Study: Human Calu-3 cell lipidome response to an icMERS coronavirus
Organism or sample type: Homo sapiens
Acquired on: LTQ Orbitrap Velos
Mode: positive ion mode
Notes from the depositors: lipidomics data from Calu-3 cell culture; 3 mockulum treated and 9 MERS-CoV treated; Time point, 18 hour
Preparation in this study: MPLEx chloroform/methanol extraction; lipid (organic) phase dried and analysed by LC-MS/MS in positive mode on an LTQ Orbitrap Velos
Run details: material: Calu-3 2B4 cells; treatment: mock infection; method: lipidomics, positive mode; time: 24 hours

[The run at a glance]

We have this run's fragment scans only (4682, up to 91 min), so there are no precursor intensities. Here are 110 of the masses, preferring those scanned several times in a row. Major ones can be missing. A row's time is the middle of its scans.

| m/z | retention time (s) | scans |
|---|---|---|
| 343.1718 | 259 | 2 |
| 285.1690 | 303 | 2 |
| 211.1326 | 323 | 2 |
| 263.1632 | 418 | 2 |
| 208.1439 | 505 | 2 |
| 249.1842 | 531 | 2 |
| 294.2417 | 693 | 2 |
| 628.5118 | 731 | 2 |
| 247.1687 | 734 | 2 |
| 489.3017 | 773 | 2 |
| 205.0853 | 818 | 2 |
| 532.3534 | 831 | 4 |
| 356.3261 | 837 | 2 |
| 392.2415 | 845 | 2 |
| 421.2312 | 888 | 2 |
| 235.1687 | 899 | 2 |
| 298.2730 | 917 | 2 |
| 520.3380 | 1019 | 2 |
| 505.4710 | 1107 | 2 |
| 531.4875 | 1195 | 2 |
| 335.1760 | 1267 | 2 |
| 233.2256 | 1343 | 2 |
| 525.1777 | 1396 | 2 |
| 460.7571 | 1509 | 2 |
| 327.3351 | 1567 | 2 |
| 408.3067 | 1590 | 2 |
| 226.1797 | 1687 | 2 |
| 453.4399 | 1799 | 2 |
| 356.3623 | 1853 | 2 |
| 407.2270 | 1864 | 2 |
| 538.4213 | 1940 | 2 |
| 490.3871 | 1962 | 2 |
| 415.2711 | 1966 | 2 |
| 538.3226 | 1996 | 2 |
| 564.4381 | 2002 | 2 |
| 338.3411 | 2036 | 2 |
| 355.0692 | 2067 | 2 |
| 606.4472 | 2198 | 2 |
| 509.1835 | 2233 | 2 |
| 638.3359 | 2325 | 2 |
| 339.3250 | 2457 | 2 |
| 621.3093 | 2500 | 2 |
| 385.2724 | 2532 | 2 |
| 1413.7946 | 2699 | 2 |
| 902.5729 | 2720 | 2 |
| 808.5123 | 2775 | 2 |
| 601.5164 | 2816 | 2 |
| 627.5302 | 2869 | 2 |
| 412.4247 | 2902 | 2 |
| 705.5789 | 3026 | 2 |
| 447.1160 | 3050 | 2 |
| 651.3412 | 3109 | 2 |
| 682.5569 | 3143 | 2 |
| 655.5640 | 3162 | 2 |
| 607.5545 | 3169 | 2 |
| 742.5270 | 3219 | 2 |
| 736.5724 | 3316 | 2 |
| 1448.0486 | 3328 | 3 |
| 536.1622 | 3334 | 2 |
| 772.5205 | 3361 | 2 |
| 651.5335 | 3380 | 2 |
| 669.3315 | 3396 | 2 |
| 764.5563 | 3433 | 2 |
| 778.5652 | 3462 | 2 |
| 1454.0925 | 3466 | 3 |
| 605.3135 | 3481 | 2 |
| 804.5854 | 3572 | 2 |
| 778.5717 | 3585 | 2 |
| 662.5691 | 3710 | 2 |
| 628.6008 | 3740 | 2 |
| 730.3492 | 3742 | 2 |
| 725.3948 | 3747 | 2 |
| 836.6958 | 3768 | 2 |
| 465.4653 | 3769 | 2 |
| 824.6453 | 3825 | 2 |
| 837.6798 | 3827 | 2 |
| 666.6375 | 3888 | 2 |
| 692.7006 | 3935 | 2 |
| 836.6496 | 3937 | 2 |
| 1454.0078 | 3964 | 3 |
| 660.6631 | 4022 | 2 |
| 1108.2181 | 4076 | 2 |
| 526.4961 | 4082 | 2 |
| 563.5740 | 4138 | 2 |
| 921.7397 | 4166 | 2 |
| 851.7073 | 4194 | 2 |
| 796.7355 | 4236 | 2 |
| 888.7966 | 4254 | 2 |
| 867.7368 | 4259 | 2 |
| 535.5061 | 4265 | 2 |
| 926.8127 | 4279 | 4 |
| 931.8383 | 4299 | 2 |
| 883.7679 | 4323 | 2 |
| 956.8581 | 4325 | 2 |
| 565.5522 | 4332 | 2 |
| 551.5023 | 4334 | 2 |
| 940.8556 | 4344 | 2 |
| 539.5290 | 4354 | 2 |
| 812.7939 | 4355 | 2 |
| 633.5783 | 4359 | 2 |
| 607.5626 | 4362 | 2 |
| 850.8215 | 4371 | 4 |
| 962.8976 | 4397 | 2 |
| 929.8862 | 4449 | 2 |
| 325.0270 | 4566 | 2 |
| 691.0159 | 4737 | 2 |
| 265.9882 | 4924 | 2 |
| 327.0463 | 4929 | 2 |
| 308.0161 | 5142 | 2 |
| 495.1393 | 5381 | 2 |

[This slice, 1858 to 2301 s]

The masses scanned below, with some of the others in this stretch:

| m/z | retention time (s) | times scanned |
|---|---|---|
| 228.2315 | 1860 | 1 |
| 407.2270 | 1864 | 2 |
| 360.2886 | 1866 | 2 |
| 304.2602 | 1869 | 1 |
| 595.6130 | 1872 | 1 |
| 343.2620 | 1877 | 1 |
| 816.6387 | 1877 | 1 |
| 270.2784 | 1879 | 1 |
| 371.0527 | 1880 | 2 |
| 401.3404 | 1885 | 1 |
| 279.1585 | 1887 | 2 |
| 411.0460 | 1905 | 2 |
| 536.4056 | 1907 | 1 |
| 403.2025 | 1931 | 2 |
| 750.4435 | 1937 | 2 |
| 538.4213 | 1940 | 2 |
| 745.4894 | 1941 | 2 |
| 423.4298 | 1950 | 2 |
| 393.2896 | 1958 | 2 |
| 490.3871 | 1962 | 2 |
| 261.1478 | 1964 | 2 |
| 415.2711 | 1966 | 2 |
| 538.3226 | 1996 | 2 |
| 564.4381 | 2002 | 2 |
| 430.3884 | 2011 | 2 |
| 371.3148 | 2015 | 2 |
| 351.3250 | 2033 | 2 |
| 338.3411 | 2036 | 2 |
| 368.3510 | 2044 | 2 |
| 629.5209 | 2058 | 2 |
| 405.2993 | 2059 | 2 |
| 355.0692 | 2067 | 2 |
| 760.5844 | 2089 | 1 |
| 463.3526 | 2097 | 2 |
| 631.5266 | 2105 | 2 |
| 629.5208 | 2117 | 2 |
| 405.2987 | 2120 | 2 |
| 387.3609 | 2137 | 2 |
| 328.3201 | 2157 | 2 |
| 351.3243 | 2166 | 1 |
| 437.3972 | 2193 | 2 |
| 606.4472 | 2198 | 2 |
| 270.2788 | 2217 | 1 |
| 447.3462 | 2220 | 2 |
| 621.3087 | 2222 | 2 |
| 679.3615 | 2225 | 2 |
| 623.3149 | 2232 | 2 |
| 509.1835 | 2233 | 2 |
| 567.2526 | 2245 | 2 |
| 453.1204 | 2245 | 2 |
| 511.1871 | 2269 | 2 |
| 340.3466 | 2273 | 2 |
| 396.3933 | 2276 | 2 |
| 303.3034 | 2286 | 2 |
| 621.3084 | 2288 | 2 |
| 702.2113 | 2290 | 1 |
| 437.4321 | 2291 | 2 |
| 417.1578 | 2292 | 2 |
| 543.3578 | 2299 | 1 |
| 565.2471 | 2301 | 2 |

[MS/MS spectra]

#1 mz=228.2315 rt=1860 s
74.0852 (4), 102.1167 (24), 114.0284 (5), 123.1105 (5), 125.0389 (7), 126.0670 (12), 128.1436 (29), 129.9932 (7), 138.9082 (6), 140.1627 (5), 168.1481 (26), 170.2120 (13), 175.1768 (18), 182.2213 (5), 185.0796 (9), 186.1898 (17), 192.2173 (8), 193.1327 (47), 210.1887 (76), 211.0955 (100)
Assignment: Best ion formula, uncertain: C14H30NO+. A better scan would help confirm this. Some main peaks are unassigned, so the spectrum may be mixed.

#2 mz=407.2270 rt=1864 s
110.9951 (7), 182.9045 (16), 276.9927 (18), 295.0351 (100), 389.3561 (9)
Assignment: Ion formula C20H39O4S2+; adduct and structure open. A better scan would help confirm this. Some main peaks are unassigned, so the spectrum may be mixed.

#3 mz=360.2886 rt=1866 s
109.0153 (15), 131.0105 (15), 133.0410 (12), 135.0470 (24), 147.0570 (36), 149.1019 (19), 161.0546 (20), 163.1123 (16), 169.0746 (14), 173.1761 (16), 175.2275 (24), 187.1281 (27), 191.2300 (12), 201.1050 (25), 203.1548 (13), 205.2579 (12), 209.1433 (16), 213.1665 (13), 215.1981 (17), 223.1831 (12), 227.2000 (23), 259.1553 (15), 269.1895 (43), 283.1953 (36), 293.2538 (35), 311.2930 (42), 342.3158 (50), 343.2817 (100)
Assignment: Ion formula C23H38NO2+; adduct and structure open. A better scan would help confirm this. Some main peaks are unassigned, so the spectrum may be mixed.

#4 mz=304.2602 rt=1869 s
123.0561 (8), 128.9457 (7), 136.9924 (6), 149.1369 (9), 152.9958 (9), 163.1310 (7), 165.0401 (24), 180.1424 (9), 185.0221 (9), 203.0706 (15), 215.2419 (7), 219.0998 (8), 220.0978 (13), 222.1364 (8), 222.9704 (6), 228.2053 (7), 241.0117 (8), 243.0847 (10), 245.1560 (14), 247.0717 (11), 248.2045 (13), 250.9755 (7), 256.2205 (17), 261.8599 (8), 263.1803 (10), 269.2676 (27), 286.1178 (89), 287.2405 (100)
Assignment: Ion formula C18H35NNaO+; adduct and structure open. Another ion of the same compound would help confirm this. Some main peaks are unassigned, so the spectrum may be mixed.

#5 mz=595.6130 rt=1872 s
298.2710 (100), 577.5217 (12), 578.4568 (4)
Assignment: Best ion formula, uncertain: C38H79N2O2+. A better scan would help confirm this. Some main peaks are unassigned, so the spectrum may be mixed.

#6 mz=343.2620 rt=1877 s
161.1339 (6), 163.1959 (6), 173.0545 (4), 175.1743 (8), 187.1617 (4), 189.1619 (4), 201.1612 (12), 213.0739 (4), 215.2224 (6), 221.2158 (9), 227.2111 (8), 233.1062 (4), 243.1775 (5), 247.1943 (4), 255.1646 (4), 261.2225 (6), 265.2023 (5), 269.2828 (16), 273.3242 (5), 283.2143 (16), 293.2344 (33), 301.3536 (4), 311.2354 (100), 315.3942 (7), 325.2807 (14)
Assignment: Ion formula C23H35O2+; adduct and structure open. A better scan would help confirm this.

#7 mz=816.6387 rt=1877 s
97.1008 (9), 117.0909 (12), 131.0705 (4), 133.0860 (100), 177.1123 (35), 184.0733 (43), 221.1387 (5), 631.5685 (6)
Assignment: Small ions: 133.0860 C6H13O3+, 117.0909 C6H13O2+, 97.1008 C7H13+. Commonly read as 133.0860 (polyethylene glycol unit), though other structures fit. No formula scored well. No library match.

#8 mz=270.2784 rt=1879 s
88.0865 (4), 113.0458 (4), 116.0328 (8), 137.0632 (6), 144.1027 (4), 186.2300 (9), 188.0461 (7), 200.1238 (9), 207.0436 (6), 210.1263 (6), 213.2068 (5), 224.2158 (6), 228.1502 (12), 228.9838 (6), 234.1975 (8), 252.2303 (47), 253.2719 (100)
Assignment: Ion formula C17H36NO+; adduct and structure open. A better scan would help confirm this. Some main peaks are unassigned, so the spectrum may be mixed.

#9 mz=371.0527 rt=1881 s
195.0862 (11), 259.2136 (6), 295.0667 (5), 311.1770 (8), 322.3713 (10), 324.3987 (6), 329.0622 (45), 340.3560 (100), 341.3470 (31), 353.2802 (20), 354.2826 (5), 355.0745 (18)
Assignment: Reads as metal adduct ion. A better scan would help confirm this.

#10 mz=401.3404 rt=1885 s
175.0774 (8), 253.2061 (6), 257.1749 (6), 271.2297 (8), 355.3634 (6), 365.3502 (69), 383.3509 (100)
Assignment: Ion formula C27H45O2+; adduct and structure open. A better scan would help confirm this. Some main peaks are unassigned, so the spectrum may be mixed.

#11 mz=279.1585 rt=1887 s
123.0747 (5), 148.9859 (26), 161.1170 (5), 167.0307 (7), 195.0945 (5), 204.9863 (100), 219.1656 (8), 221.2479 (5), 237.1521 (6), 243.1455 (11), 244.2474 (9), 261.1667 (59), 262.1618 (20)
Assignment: Ion formula C16H23O4+; adduct and structure open. A better scan would help confirm this. Some main peaks are unassigned, so the spectrum may be mixed.

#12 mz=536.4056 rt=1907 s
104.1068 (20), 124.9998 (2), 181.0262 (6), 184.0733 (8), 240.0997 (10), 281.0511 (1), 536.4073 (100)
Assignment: C28H59NO6P+; most likely C28H58NO6P as [M+H]+. No structure assigned. Likely class: Glycerophospholipids.
Fragment ions: 536.4073 = precursor; 240.0997 = C8H19NO5P+; 184.0733 = C5H15NO4P+; 181.0262 = C5H10O5P+; 124.9998 = C2H6O4P+; 104.1068 = C5H14NO+

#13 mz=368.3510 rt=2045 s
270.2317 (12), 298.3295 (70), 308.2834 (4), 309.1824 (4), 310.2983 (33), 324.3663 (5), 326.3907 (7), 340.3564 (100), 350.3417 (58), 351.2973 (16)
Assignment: Ion formula C23H46NO2+; adduct and structure open.
Fragment ions: 350.3417 = C23H44NO+ (loss of H2O); 340.3564 = C22H46NO+ (loss of CO)

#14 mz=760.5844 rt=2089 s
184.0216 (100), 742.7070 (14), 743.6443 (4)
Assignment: Best ion formula, uncertain: C42H83NO8P+. A better scan would help confirm this.

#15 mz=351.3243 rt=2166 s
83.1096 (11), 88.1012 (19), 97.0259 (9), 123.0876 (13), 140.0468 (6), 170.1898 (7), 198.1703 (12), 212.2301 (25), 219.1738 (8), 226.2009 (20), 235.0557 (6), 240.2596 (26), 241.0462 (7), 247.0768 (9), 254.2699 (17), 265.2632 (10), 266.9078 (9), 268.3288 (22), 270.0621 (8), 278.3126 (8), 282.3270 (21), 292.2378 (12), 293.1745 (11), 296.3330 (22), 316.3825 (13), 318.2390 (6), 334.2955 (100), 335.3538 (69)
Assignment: No formula scored well. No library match.

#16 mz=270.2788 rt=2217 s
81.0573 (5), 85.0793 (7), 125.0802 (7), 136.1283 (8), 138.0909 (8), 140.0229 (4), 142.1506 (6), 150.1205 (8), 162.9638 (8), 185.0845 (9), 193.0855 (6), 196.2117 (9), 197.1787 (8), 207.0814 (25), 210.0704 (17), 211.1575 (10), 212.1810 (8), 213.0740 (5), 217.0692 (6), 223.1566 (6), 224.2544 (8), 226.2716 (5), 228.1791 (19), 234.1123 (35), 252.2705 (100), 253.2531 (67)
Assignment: Best ion formula, uncertain: C17H36NO+.

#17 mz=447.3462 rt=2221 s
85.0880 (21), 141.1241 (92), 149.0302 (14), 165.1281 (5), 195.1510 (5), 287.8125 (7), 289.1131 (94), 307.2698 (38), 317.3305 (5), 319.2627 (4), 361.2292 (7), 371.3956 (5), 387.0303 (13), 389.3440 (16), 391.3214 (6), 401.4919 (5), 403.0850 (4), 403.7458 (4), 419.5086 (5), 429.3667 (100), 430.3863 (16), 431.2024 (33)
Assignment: Best ion formula, uncertain: C28H47O4+. A better scan would help confirm this. Some main peaks are unassigned, so the spectrum may be mixed.

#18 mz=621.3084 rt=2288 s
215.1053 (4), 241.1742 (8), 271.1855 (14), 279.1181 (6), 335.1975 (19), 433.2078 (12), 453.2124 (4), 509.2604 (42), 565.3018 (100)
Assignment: Ion formula C33H51O7P2+; adduct and structure open. A better scan would help confirm this. Some main peaks are unassigned, so the spectrum may be mixed.

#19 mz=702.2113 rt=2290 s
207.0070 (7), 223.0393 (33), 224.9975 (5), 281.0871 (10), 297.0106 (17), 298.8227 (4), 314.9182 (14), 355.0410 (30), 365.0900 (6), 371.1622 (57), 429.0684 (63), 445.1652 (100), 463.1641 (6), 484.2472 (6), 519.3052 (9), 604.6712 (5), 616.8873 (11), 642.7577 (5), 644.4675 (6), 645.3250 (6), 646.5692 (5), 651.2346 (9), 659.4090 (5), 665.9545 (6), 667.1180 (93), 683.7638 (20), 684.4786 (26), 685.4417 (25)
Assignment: Reads as siloxane background ion. A better scan would help confirm this.

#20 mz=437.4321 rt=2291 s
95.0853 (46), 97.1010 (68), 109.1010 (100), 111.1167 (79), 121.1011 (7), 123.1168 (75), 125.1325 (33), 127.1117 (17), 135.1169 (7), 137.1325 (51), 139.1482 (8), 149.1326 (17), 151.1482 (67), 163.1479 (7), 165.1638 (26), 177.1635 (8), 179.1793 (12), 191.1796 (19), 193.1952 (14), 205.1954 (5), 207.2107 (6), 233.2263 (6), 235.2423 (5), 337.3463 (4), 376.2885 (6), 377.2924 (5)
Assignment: C29H57O2+; most likely C29H56O2 as [M+H]+. No structure assigned.
Fragment ions: 337.3463 = C23H45O+; 235.2423 = C17H31+; 233.2263 = C17H29+; 207.2107 = C15H27+; 205.1954 = C15H25+; 193.1952 = C14H25+; 191.1796 = C14H23+; 179.1793 = C13H23+; 177.1635 = C13H21+; 165.1638 = C12H21+; 163.1479 = C12H19+; 151.1482 = C11H19+; 149.1326 = C11H17+; 139.1482 = C10H19+; 137.1325 = C10H17+; 135.1169 = C10H15+; 127.1117 = C8H15O+; 125.1325 = C9H17+; 123.1168 = C9H15+; 121.1011 = C9H13+; 111.1167 = C8H15+; 109.1010 = C8H13+; 97.1010 = C7H13+; 95.0853 = C7H11+

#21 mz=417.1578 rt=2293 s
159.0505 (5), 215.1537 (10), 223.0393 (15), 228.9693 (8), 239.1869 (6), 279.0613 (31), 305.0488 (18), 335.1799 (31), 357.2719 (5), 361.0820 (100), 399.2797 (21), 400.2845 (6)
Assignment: Best ion formula, uncertain: C19H31O6P2+. A better scan would help confirm this. Some main peaks are unassigned, so the spectrum may be mixed.

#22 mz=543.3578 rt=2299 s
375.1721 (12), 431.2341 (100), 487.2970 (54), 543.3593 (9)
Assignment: C33H52O4P+; most likely C33H51O4P as [M+H]+. No structure assigned.
Ranked candidates for C33H51O4P [M+H]+: CCC(C)OP1(=O)Oc2c(cc(C(C)(C)C)cc2C(C)(C)C)Cc2cc(C(C)(C)C)cc(C(C)(C)C)c2O1 0.14; something else 0.86
Fragment ions: 543.3593 = precursor; 487.2970 = C29H44O4P+ (loss of C4H8); 431.2341 = C25H36O4P+; 375.1721 = C21H28O4P+

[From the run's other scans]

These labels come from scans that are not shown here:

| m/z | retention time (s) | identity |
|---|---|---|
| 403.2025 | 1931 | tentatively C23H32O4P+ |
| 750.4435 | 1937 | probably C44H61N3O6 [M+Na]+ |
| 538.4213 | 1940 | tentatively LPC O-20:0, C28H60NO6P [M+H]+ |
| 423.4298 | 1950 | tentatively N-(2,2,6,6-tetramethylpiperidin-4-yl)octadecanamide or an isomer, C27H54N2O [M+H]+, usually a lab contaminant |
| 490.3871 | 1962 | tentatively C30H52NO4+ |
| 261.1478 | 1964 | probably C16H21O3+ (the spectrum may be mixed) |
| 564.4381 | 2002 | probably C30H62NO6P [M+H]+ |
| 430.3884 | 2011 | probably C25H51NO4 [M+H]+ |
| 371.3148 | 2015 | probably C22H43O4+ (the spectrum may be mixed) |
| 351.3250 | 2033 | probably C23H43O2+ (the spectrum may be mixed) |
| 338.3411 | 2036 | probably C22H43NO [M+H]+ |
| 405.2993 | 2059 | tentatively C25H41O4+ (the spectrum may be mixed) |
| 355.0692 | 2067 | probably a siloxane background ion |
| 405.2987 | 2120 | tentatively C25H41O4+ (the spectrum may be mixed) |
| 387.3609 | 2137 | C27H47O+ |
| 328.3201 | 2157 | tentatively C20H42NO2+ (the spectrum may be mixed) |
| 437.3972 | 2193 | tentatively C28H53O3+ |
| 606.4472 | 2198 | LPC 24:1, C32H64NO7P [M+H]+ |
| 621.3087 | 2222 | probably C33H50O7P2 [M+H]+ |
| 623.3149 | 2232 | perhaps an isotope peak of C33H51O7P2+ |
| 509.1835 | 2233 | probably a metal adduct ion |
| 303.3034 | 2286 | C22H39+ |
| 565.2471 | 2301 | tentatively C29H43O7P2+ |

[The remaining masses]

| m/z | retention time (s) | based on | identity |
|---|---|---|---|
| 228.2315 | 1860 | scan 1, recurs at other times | tentatively C14H30NO+ (the spectrum may be mixed) (perhaps background, or a peak's tail) |
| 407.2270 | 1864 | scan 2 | probably C20H39O4S2+ (the spectrum may be mixed) |
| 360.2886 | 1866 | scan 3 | probably C23H38NO2+ (the spectrum may be mixed) |
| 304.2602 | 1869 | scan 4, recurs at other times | probably C18H35NNaO+ (the spectrum may be mixed) (perhaps background, or a peak's tail) |
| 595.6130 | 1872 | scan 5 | tentatively C38H79N2O2+ (the spectrum may be mixed) |
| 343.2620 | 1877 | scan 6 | probably C23H35O2+ |
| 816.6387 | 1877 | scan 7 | unlabelled |
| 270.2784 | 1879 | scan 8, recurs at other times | probably C17H36NO+ (the spectrum may be mixed) (perhaps background, or a peak's tail) |
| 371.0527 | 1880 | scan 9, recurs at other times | probably a metal adduct ion (perhaps background, or a peak's tail) |
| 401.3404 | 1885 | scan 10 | probably C27H45O2+ (the spectrum may be mixed) |
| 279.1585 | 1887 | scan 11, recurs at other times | probably C16H23O4+ (the spectrum may be mixed) (perhaps background, or a peak's tail) |
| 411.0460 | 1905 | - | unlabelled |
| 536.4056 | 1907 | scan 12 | probably C28H58NO6P [M+H]+ |
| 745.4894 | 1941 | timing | probably [M+NH4]+ of the molecule that gives 750.4435 (C44H61N3O6) |
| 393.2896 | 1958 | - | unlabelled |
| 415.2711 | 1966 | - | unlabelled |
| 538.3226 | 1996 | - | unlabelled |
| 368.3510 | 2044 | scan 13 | C23H46NO2+ |
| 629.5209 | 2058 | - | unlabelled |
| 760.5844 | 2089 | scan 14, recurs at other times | tentatively C42H83NO8P+ (perhaps background, or a peak's tail) |
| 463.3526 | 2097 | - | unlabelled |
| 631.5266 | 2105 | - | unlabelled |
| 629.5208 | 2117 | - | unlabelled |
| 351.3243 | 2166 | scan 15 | unlabelled |
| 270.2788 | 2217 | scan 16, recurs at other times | tentatively C17H36NO+ (perhaps background, or a peak's tail) |
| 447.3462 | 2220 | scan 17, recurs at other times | tentatively C28H47O4+ (the spectrum may be mixed) (perhaps background, or a peak's tail) |
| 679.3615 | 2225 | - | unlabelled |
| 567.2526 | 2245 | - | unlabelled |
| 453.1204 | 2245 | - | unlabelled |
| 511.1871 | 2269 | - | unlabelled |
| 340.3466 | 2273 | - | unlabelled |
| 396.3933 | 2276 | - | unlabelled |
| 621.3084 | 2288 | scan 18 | probably C33H51O7P2+ (the spectrum may be mixed) |
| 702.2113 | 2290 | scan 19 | probably a siloxane background ion |
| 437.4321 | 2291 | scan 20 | probably C29H56O2 [M+H]+ |
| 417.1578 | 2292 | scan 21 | tentatively C19H31O6P2+ (the spectrum may be mixed) |
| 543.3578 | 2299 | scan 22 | probably C33H51O4P [M+H]+ |

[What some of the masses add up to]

- At 1937 s, 2 masses probably come from one molecule, C44H61N3O6: 750.4435 [M+Na]+ and 745.4894 [M+NH4]+.